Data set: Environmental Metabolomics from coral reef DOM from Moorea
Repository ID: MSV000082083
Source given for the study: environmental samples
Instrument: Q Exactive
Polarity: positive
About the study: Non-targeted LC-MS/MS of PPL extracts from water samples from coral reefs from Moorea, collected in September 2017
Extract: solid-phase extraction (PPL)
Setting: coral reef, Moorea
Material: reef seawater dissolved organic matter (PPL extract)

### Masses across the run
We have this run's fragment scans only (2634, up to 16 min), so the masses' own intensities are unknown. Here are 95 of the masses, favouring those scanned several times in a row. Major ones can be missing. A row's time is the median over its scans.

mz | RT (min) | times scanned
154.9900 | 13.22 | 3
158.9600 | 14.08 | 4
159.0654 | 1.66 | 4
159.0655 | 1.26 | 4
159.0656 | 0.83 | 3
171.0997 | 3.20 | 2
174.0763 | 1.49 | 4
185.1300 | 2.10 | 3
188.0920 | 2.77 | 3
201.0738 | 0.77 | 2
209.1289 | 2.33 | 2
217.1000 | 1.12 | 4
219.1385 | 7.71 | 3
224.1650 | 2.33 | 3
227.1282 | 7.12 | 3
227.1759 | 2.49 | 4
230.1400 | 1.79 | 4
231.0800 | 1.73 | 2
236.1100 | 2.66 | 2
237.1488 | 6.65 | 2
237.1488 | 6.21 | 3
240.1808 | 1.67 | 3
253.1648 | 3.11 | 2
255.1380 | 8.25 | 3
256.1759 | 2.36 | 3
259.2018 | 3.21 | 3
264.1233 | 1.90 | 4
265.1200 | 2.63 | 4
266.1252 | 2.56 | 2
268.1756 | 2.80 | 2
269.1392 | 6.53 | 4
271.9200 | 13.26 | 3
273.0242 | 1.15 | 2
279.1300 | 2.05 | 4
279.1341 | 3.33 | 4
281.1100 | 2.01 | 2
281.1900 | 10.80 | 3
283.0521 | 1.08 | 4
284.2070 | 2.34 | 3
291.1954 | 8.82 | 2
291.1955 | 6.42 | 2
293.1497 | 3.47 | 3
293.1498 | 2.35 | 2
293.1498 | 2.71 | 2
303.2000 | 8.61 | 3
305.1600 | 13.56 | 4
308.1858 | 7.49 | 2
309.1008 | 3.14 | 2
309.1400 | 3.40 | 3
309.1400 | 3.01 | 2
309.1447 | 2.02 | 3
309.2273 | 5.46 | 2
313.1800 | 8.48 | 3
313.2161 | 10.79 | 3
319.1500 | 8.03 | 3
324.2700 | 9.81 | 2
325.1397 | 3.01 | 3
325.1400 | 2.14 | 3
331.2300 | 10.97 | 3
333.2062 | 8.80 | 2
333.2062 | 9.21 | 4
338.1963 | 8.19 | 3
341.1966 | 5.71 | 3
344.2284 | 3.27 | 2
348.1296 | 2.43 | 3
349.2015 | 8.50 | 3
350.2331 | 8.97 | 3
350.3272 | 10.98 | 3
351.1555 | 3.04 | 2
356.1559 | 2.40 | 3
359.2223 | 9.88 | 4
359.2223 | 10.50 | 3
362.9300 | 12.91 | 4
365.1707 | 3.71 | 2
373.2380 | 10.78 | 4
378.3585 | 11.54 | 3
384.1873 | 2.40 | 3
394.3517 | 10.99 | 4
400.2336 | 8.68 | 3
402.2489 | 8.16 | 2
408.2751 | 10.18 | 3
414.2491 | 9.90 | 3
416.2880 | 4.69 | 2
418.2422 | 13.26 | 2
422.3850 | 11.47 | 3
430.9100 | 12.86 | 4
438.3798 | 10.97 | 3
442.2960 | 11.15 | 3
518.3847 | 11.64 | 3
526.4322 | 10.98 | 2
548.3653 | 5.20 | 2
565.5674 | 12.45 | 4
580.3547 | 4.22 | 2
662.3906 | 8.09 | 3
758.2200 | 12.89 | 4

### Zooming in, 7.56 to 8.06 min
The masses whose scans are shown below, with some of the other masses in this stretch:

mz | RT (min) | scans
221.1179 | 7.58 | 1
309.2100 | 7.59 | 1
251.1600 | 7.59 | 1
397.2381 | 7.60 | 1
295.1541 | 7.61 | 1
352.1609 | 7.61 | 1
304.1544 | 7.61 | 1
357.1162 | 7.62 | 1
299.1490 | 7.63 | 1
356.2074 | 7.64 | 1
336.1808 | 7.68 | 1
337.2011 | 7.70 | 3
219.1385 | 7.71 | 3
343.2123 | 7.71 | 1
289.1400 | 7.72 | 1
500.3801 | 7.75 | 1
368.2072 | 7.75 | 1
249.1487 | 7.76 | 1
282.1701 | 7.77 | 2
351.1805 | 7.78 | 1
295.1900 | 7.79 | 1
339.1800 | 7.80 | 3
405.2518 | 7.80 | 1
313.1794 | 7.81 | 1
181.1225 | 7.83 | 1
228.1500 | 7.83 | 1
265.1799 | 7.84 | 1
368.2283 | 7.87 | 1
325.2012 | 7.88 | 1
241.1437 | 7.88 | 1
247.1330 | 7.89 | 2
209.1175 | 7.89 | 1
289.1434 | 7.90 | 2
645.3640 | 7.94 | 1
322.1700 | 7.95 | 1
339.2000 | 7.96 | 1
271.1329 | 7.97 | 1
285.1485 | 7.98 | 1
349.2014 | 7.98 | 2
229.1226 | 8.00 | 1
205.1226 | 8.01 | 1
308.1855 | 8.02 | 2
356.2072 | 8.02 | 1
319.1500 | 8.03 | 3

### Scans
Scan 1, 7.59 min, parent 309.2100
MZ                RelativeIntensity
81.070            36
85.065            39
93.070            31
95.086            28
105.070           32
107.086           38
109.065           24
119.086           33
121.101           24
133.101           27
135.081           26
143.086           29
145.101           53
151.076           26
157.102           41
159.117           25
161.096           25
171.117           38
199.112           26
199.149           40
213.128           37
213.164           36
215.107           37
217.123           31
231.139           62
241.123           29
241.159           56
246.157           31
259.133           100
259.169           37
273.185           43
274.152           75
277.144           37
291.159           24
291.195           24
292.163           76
By mass alone: 159.117 C12H15+, 133.101 C10H13+, 121.101 C9H13+, 119.086 C9H11+, 109.065 C7H9O+, 107.086 C8H11+, 105.070 C8H9+, 95.086 C7H11+, 93.070 C7H9+, 85.065 C5H9O+, 81.070 C6H9+. No formula scored well. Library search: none.

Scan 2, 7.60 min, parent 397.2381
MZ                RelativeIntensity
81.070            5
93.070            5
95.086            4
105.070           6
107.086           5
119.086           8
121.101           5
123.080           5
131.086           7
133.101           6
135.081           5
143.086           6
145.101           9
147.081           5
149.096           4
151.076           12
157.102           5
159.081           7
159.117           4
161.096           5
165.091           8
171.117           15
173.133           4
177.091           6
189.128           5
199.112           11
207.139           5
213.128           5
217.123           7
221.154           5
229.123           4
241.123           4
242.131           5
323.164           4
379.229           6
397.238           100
Ion formula C25H33O4+; adduct and structure open. Confidence 1.00. Likely class: Prenol lipids.
Peaks: 397.238 C25H33O4+ (precursor); 379.229 C25H31O3+ (H2O lost); 323.164 C21H23O3+ (C4H10O lost); 242.131 C16H18O2+•; 241.123 C16H17O2+; 229.123 C15H17O2+; 221.154 C14H21O2+; 217.123 C14H17O2+; 213.128 C15H17O+; 207.139 C13H19O2+; 199.112 C14H15O+; 189.128 C13H17O+; 177.091 C11H13O2+; 173.133 C13H17+; 171.117 C13H15+; 165.091 C10H13O2+; 161.096 C11H13O+; 159.117 C12H15+; 159.081 C11H11O+; 157.102 C12H13+; 151.076 C9H11O2+; 149.096 C10H13O+; 147.081 C10H11O+; 143.086 C11H11+; 135.081 C9H11O+; 133.101 C10H13+; 123.080 C8H11O+; 121.101 C9H13+; 119.086 C9H11+; 107.086 C8H11+; 105.070 C8H9+; 95.086 C7H11+; 93.070 C7H9+; 81.070 C6H9+

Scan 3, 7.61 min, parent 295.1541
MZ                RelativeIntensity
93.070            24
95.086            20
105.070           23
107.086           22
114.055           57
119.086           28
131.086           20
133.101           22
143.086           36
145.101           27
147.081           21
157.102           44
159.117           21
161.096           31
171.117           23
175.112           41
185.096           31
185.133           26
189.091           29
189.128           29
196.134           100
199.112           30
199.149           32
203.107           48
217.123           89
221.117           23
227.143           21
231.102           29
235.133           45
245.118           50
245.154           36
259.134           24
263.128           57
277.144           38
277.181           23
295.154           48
Ion formula C16H23O5+; adduct and structure open. Confidence 1.00.
Peaks: 295.154 C16H23O5+ (precursor); 277.144 C16H21O4+ (H2O lost); 263.128 C15H19O4+ (CH4O lost); 259.134 C16H19O3+ (2 H2O lost); 245.118 C15H17O3+; 235.133 C14H19O3+ (C2H4O2 lost); 231.102 C14H15O3+; 217.123 C14H17O2+ (C2H6O3 lost); 203.107 C13H15O2+ (C3H8O3 lost); 199.149 C15H19+ (CH4O5 lost); 199.112 C14H15O+; 189.128 C13H17O+; 189.091 C12H13O2+; 185.133 C14H17+; 185.096 C13H13O+; 175.112 C12H15O+; 171.117 C13H15+; 161.096 C11H13O+; 159.117 C12H15+; 157.102 C12H13+; 147.081 C10H11O+; 143.086 C11H11+; 133.101 C10H13+; 119.086 C9H11+; 107.086 C8H11+; 105.070 C8H9+; 95.086 C7H11+; 93.070 C7H9+

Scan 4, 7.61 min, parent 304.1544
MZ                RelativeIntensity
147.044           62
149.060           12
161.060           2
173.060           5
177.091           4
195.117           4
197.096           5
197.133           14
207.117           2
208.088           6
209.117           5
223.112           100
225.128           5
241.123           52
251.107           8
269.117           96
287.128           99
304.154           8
C17H22NO4+; most likely C17H18O4 as [M+NH4]+. No structure assigned. Confidence 0.96.
Peaks: 304.154 C17H22NO4+ (precursor); 287.128 C17H19O4+ (NH3 lost); 269.117 C17H17O3+ (H2O + NH3 lost); 251.107 C17H15O2+ (2 H2O + NH3 lost); 241.123 C16H17O2+ (CH5NO2 lost); 225.128 C16H17O+ (CH5NO3 lost); 223.112 C16H15O+; 209.117 C12H17O3+ (C5H5NO lost); 197.133 C15H17+; 197.096 C14H13O+; 177.091 C11H13O2+; 173.060 C11H9O2+; 149.060 C9H9O2+; 147.044 C9H7O2+

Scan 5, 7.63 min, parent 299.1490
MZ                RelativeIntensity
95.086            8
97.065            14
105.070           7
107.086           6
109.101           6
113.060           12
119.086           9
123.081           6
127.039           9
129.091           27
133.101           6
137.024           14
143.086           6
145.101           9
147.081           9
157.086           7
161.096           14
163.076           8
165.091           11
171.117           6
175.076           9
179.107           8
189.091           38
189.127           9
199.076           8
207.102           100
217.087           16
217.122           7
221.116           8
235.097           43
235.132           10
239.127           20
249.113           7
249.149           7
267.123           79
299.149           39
C15H23O6+; most likely C15H22O6 as [M+H]+. No structure assigned. Confidence 0.89.
Peaks: 299.149 C15H23O6+ (precursor); 267.123 C14H19O5+ (CH4O lost); 249.113 C14H17O4+; 239.127 C13H19O4+ (C2H4O2 lost); 235.097 C13H15O4+; 217.122 C14H17O2+; 217.087 C13H13O3+; 207.102 C12H15O3+ (C3H8O3 lost); 199.076 C13H11O2+; 189.127 C13H17O+; 189.091 C12H13O2+; 179.107 C11H15O2+; 171.117 C13H15+; 165.091 C10H13O2+; 163.076 C10H11O2+; 161.096 C11H13O+; 157.086 C8H13O3+; 147.081 C10H11O+; 143.086 C11H11+; 137.024 C7H5O3+; 133.101 C10H13+; 129.091 C7H13O2+; 127.039 C6H7O3+; 123.081 C8H11O+; 119.086 C9H11+; 113.060 C6H9O2+; 109.101 C8H13+; 107.086 C8H11+; 105.070 C8H9+; 97.065 C6H9O+; 95.086 C7H11+

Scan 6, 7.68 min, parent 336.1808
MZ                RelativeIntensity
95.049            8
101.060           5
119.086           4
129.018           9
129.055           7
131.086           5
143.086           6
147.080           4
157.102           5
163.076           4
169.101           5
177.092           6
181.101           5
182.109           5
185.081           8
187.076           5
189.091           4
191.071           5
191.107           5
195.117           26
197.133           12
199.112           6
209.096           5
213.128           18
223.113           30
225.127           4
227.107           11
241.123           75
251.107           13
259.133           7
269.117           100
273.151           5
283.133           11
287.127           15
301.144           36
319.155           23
C18H26NO5+; most likely C18H22O5 as [M+NH4]+. No structure assigned. Confidence 0.99.
Peaks: 319.155 C18H23O5+ (NH3 lost); 301.144 C18H21O4+ (H2O + NH3 lost); 283.133 C18H19O3+ (2 H2O + NH3 lost); 269.117 C17H17O3+; 259.133 C16H19O3+ (C2H7NO2 lost); 251.107 C17H15O2+; 241.123 C16H17O2+; 227.107 C15H15O2+; 225.127 C16H17O+; 223.113 C16H15O+; 213.128 C15H17O+; 209.096 C15H13O+; 199.112 C14H15O+; 197.133 C15H17+; 195.117 C15H15+; 191.107 C12H15O2+; 191.071 C11H11O3+; 189.091 C12H13O2+; 187.076 C12H11O2+; 185.081 C9H13O4+; 181.101 C14H13+; 177.092 C11H13O2+; 169.101 C13H13+; 163.076 C10H11O2+; 157.102 C12H13+; 147.080 C10H11O+; 143.086 C11H11+; 129.055 C6H9O3+; 129.018 C5H5O4+; 119.086 C9H11+; 101.060 C5H9O2+; 95.049 C6H7O+

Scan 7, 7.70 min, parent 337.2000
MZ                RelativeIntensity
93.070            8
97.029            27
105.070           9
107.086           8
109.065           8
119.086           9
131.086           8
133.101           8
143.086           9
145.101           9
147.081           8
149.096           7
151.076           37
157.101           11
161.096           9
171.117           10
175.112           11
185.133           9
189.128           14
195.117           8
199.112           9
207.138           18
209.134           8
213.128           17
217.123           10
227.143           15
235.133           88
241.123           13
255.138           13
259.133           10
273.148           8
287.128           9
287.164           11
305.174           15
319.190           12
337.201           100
Ion formula C19H29O5+; adduct and structure open. Confidence 0.99.
Peaks: 337.201 C19H29O5+ (precursor); 319.190 C19H27O4+ (H2O lost); 305.174 C18H25O4+ (CH4O lost); 287.164 C18H23O3+; 273.148 C17H21O3+; 259.133 C16H19O3+; 255.138 C17H19O2+; 241.123 C16H17O2+; 235.133 C14H19O3+; 227.143 C16H19O+; 217.123 C14H17O2+; 207.138 C13H19O2+; 189.128 C13H17O+; 185.133 C14H17+; 175.112 C12H15O+; 171.117 C13H15+; 161.096 C11H13O+; 157.101 C12H13+; 151.076 C9H11O2+; 149.096 C10H13O+; 147.081 C10H11O+; 143.086 C11H11+; 133.101 C10H13+; 119.086 C9H11+; 109.065 C7H9O+; 107.086 C8H11+; 105.070 C8H9+; 97.029 C5H5O2+; 93.070 C7H9+

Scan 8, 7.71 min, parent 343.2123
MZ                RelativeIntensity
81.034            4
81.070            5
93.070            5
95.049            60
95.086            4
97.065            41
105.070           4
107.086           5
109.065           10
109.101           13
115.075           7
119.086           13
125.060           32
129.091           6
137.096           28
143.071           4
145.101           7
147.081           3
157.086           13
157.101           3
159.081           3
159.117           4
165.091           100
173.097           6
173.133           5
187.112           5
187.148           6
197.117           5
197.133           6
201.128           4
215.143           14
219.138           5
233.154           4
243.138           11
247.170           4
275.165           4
C18H31O6+; most likely C18H30O6 as [M+H]+. No structure assigned. Confidence 0.89.
Peaks: 243.138 C16H19O2+; 233.154 C15H21O2+; 215.143 C15H19O+; 197.133 C15H17+; 197.117 C11H17O3+; 187.148 C14H19+; 187.112 C13H15O+; 173.133 C13H17+; 173.097 C12H13O+; 165.091 C10H13O2+; 157.086 C8H13O3+; 137.096 C9H13O+; 129.091 C7H13O2+; 125.060 C7H9O2+; 119.086 C9H11+; 115.075 C6H11O2+; 109.101 C8H13+; 109.065 C7H9O+; 107.086 C8H11+; 97.065 C6H9O+; 95.086 C7H11+; 95.049 C6H7O+; 93.070 C7H9+; 81.070 C6H9+; 81.034 C5H5O+

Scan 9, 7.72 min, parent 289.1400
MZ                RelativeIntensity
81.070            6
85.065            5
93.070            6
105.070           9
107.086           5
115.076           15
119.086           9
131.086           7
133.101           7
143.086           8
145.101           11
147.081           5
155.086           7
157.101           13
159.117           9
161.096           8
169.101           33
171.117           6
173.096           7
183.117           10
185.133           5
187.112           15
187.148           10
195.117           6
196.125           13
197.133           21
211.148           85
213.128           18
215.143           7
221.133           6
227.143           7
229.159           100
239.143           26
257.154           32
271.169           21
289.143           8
By mass alone: 159.117 C12H15+, 133.101 C10H13+, 119.086 C9H11+, 115.076 C6H11O2+, 105.070 C8H9+, 93.070 C7H9+, 81.070 C6H9+. No formula scored well. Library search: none.

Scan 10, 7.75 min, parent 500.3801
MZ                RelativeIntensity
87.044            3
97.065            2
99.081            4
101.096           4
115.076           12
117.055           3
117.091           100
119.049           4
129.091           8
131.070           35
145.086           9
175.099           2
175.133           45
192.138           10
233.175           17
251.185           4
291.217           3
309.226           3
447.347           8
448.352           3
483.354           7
Likely PPG (8), CC(O)COC(C)COC(C)COC(C)COC(C)COC(C)COC(C)COC(C)CO (C24H50O9, [M+NH4]+). Confidence 0.74. Likely class: Organooxygen compounds.
Peaks: 483.354 C24H51O9+ (NH3 lost); 233.175 C12H25O4+; 192.138 C12H18NO+; 175.133 C9H19O3+; 131.070 C6H11O3+; 129.091 C7H13O2+; 117.091 C6H13O2+; 115.076 C6H11O2+; 101.096 C6H13O+; 99.081 C6H11O+
Ranked candidates for C24H50O9 [M+NH4]+: PPG (8), CC(O)COC(C)COC(C)COC(C)COC(C)COC(C)COC(C)COC(C)CO 0.74; OCCCOCCCOCCCOCCCOCCCOCCCOCCCOCCCO 0.05; CC(O)COC(C)COC(C)COC(C)COCC(C)OCC(C)OCC(C)OCC(C)O 0.04; none of these 0.17

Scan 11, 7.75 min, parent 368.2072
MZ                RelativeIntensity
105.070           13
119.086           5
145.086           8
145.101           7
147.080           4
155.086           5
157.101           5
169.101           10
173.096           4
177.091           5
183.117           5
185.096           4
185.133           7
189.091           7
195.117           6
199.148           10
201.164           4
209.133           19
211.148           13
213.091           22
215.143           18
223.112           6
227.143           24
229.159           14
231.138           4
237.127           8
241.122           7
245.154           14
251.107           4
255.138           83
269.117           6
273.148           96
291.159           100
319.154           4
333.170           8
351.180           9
C19H30NO6+; most likely C19H26O6 as [M+NH4]+. No structure assigned. Confidence 0.98.
Peaks: 351.180 C19H27O6+ (NH3 lost); 333.170 C19H25O5+ (H2O + NH3 lost); 319.154 C18H23O5+; 291.159 C17H23O4+ (C2H7NO2 lost); 273.148 C17H21O3+; 269.117 C17H17O3+; 255.138 C17H19O2+; 251.107 C17H15O2+; 245.154 C16H21O2+; 241.122 C16H17O2+; 237.127 C17H17O+; 231.138 C15H19O2+; 229.159 C16H21O+; 227.143 C16H19O+; 223.112 C16H15O+; 215.143 C15H19O+; 211.148 C16H19+; 209.133 C16H17+; 201.164 C15H21+; 199.148 C15H19+; 195.117 C15H15+; 189.091 C12H13O2+; 185.133 C14H17+; 185.096 C13H13O+; 183.117 C14H15+; 177.091 C11H13O2+; 173.096 C12H13O+; 169.101 C13H13+; 157.101 C12H13+; 155.086 C12H11+; 147.080 C10H11O+; 119.086 C9H11+; 105.070 C8H9+

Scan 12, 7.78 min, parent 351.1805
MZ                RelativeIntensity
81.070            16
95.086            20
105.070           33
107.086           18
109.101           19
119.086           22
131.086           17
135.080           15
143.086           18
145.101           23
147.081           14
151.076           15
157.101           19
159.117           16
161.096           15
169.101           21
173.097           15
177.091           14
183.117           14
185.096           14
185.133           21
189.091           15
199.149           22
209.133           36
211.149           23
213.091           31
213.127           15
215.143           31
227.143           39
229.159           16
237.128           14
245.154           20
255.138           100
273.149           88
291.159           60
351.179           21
Appears at about the same time as scan 11, and together they fit one molecule, C19H26O6, as [M+NH4]+ there and [M+H]+ here. The ion is then C19H27O6+.
Peaks: 351.179 C19H27O6+ (precursor); 291.159 C17H23O4+ (C2H4O2 lost); 273.149 C17H21O3+ (C2H6O3 lost); 255.138 C17H19O2+; 245.154 C16H21O2+; 237.128 C17H17O+; 229.159 C16H21O+; 227.143 C16H19O+; 215.143 C15H19O+; 213.127 C15H17O+; 211.149 C16H19+; 209.133 C16H17+; 199.149 C15H19+; 189.091 C12H13O2+; 185.133 C14H17+; 185.096 C13H13O+; 183.117 C14H15+; 177.091 C11H13O2+; 173.097 C12H13O+; 169.101 C13H13+; 161.096 C11H13O+; 159.117 C12H15+; 157.101 C12H13+; 151.076 C9H11O2+; 147.081 C10H11O+; 143.086 C11H11+; 135.080 C9H11O+; 119.086 C9H11+; 109.101 C8H13+; 107.086 C8H11+; 105.070 C8H9+; 95.086 C7H11+; 81.070 C6H9+

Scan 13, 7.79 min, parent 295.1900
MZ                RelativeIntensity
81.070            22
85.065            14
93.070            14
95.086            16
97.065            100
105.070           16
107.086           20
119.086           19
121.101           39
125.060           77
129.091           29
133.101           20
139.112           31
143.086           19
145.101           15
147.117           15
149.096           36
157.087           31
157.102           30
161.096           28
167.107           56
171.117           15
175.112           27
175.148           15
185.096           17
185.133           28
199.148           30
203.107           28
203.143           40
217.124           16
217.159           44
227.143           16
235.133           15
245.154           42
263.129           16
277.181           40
Ion formula C17H27O4+; adduct and structure open. Confidence 1.00.
Peaks: 277.181 C17H25O3+ (H2O lost); 245.154 C16H21O2+; 235.133 C14H19O3+ (C3H8O lost); 227.143 C16H19O+; 217.159 C15H21O+ (C2H6O3 lost); 203.143 C14H19O+ (C3H8O3 lost); 199.148 C15H19+; 185.133 C14H17+; 175.148 C13H19+; 175.112 C12H15O+; 167.107 C10H15O2+; 161.096 C11H13O+; 157.102 C12H13+; 157.087 C8H13O3+; 149.096 C10H13O+; 147.117 C11H15+; 143.086 C11H11+; 139.112 C9H15O+; 133.101 C10H13+; 129.091 C7H13O2+; 125.060 C7H9O2+; 121.101 C9H13+; 119.086 C9H11+; 107.086 C8H11+; 105.070 C8H9+; 97.065 C6H9O+; 95.086 C7H11+; 93.070 C7H9+; 85.065 C5H9O+; 81.070 C6H9+

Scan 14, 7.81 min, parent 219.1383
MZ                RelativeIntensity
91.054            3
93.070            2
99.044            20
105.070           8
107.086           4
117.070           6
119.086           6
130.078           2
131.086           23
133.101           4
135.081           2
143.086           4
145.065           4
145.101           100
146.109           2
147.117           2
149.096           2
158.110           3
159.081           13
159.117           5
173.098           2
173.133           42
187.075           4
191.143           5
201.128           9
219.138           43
Ion formula C14H19O2+; adduct and structure open. Confidence 1.00.
Peaks: 219.138 C14H19O2+ (precursor); 201.128 C14H17O+ (H2O lost); 191.143 C13H19O+ (CO lost); 173.133 C13H17+ (CH2O2 lost); 159.117 C12H15+ (C2H4O2 lost); 159.081 C11H11O+ (C3H8O lost); 119.086 C9H11+; 117.070 C9H9+; 105.070 C8H9+; 99.044 C5H7O2+

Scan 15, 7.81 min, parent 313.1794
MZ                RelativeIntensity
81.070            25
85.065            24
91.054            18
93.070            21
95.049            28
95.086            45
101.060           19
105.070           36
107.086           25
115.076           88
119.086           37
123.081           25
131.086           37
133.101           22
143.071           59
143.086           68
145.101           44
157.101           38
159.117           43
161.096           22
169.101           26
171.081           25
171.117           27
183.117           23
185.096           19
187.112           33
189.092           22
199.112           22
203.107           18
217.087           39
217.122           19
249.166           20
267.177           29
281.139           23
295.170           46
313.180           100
Tentative composition C20H25O3+. Confidence 0.52.
Peaks: 313.180 C20H25O3+ (precursor); 295.170 C20H23O2+ (H2O lost); 217.122 C14H17O2+ (C6H8O lost); 217.087 C13H13O3+ (C7H12 lost); 203.107 C13H15O2+; 199.112 C14H15O+; 189.092 C12H13O2+; 187.112 C13H15O+; 185.096 C13H13O+; 183.117 C14H15+; 171.117 C13H15+; 171.081 C12H11O+; 169.101 C13H13+; 161.096 C11H13O+; 159.117 C12H15+; 157.101 C12H13+; 143.086 C11H11+; 143.071 C7H11O3+; 133.101 C10H13+; 123.081 C8H11O+; 119.086 C9H11+; 115.076 C6H11O2+; 107.086 C8H11+; 105.070 C8H9+; 101.060 C5H9O2+; 95.086 C7H11+; 95.049 C6H7O+; 93.070 C7H9+; 91.054 C7H7+; 85.065 C5H9O+; 81.070 C6H9+

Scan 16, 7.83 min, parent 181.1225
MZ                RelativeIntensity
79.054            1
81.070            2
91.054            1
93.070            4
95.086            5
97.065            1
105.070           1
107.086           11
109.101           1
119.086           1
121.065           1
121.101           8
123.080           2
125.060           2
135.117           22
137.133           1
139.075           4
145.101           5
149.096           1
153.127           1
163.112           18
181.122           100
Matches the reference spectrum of Dihydroactinidiolide. Formula C11H16O2, ion [M+H]+, structure C1CCC2(C)OC(=O)C=C2C1(C)C. Regioisomers cannot be ruled out by MS2. Class: Organoheterocyclic compounds > Benzofurans.
Peaks: 181.122 C11H17O2+ (precursor); 163.112 C11H15O+ (H2O lost); 153.127 C10H17O+ (CO lost); 139.075 C8H11O2+ (C3H6 lost); 137.133 C10H17+ (CO2 lost); 135.117 C10H15+ (CH2O2 lost); 125.060 C7H9O2+ (C4H8 lost); 123.080 C8H11O+ (C3H6O lost); 121.101 C9H13+ (C2H4O2 lost); 121.065 C8H9O+ (C3H8O lost); 119.086 C9H11+ (C2H6O2 lost); 109.101 C8H13+ (C3H4O2 lost); 107.086 C8H11+ (C3H6O2 lost); 105.070 C8H9+ (C3H8O2 lost); 97.065 C6H9O+ (C5H8O lost); 95.086 C7H11+ (C4H6O2 lost); 93.070 C7H9+ (C4H8O2 lost); 91.054 C7H7+ (C4H10O2 lost); 81.070 C6H9+; 79.054 C6H7+

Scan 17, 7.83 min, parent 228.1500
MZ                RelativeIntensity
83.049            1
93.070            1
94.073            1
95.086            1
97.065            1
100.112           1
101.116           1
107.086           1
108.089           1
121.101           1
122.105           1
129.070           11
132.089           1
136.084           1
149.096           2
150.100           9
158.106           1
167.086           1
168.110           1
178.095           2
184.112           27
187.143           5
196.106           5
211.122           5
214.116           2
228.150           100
Tentative composition C14H18N3+. Confidence 0.85.
Peaks: 228.150 C14H18N3+ (precursor); 211.122 C14H15N2+ (NH3 lost); 184.112 C13H14N+ (CH4N2 lost); 167.086 C13H11+ (CH7N3 lost); 129.070 C10H9+ (C4H9N3 lost); 121.101 C9H13+; 107.086 C8H11+; 95.086 C7H11+; 93.070 C7H9+

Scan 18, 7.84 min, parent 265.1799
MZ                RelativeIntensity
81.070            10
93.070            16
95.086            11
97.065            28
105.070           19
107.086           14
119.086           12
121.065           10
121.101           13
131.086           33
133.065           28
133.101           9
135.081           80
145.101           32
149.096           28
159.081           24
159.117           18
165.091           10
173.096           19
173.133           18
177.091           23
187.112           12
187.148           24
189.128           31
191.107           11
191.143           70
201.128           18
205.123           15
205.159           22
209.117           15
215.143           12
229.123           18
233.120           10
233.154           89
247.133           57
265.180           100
C16H25O3+; most likely C16H24O3 as [M+H]+. No structure assigned. Confidence 0.74.
Peaks: 265.180 C16H25O3+ (precursor); 233.154 C15H21O2+ (CH4O lost); 215.143 C15H19O+; 209.117 C12H17O3+ (C4H8 lost); 205.159 C14H21O+ (C2H4O2 lost); 205.123 C13H17O2+ (C3H8O lost); 201.128 C14H17O+; 191.143 C13H19O+ (C3H6O2 lost); 191.107 C12H15O2+ (C4H10O lost); 189.128 C13H17O+ (C3H8O2 lost); 187.148 C14H19+ (C2H6O3 lost); 187.112 C13H15O+; 177.091 C11H13O2+ (C5H12O lost); 173.133 C13H17+ (C3H8O3 lost); 165.091 C10H13O2+; 159.117 C12H15+; 149.096 C10H13O+; 135.081 C9H11O+; 133.101 C10H13+; 133.065 C9H9O+; 121.101 C9H13+; 121.065 C8H9O+; 119.086 C9H11+; 107.086 C8H11+; 105.070 C8H9+; 97.065 C6H9O+; 95.086 C7H11+; 93.070 C7H9+; 81.070 C6H9+

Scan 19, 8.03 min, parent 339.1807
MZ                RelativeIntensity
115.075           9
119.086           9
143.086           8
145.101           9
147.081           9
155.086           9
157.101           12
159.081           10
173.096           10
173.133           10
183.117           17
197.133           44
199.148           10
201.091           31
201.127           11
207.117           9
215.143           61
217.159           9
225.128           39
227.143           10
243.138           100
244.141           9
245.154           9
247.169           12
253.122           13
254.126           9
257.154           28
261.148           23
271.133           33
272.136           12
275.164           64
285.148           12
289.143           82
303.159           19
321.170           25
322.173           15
Ion formula C18H27O6+; adduct and structure open. Confidence 1.00.
Peaks: 321.170 C18H25O5+ (H2O lost); 303.159 C18H23O4+ (2 H2O lost); 289.143 C17H21O4+; 285.148 C18H21O3+ (3 H2O lost); 275.164 C17H23O3+ (CH2O2 + H2O lost); 271.133 C17H19O3+; 261.148 C16H21O3+ (C2H6O3 lost); 257.154 C17H21O2+; 253.122 C17H17O2+; 247.169 C16H23O2+ (C2H4O4 lost); 245.154 C16H21O2+ (C2H6O4 lost); 243.138 C16H19O2+; 227.143 C16H19O+; 225.128 C16H17O+; 217.159 C15H21O+; 215.143 C15H19O+; 207.117 C16H15+; 201.127 C14H17O+; 199.148 C15H19+; 197.133 C15H17+; 183.117 C14H15+; 173.133 C13H17+; 173.096 C12H13O+; 159.081 C11H11O+; 157.101 C12H13+; 155.086 C12H11+; 147.081 C10H11O+; 143.086 C11H11+; 119.086 C9H11+; 115.075 C6H11O2+

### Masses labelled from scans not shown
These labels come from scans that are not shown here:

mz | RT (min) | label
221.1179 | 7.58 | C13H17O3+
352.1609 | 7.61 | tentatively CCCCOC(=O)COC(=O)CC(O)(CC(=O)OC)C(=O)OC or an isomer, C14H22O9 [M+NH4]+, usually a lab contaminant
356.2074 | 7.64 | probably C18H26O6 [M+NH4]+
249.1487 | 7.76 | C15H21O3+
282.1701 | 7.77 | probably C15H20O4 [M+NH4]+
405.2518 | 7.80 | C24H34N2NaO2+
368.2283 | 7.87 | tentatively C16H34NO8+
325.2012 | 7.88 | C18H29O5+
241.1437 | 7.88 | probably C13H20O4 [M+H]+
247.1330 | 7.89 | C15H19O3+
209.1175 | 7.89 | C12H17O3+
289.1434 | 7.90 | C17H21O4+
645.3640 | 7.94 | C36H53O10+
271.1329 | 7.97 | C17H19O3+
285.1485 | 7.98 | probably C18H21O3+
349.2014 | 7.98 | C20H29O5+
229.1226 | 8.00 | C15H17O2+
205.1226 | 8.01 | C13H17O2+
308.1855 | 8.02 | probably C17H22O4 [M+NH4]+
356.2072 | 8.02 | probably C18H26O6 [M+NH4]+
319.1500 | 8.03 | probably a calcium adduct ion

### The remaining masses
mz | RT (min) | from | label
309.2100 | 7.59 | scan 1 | unlabelled
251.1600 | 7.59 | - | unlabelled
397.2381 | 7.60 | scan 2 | C25H33O4+
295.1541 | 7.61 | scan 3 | C16H23O5+
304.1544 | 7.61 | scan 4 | probably C17H18O4 [M+NH4]+
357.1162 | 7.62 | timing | probably [M+Na]+ of the molecule that gives 352.1609 (tentatively CCCCOC(=O)COC(=O)CC(O)(CC(=O)OC)C(=O)OC or an isomer), usually a lab contaminant
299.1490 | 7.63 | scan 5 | probably C15H22O6 [M+H]+
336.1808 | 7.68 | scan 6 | probably C18H22O5 [M+NH4]+
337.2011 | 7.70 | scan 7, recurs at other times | C19H29O5+ (perhaps background, or a peak's tail)
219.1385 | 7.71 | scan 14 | C14H19O2+
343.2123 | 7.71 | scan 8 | probably C18H30O6 [M+H]+
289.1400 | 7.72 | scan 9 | unlabelled
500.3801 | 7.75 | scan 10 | likely PPG (8), C24H50O9 [M+NH4]+, usually a lab contaminant
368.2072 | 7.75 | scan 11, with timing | probably [M+NH4]+ of the molecule that gives 351.1805 (C19H26O6)
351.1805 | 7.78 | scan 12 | probably C19H26O6 [M+H]+
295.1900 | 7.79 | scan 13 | C17H27O4+
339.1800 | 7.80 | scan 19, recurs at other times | C18H27O6+ (perhaps background, or a peak's tail)
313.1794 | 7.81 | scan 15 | tentatively C20H25O3+
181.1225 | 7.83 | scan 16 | putatively Dihydroactinidiolide, C11H16O2 [M+H]+
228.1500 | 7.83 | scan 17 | tentatively C14H18N3+
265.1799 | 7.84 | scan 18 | probably C16H24O3 [M+H]+
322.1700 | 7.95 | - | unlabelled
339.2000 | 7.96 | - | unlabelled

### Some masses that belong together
- At 7.61 min, 2 masses probably come from one molecule, tentatively CCCCOC(=O)COC(=O)CC(O)(CC(=O)OC)C(=O)OC or an isomer (C14H22O9), usually a lab contaminant: 352.1609 [M+NH4]+ and 357.1162 [M+Na]+.
- At 7.78 min, 2 masses probably come from one molecule, C19H26O6: 351.1805 [M+H]+ and 368.2072 [M+NH4]+.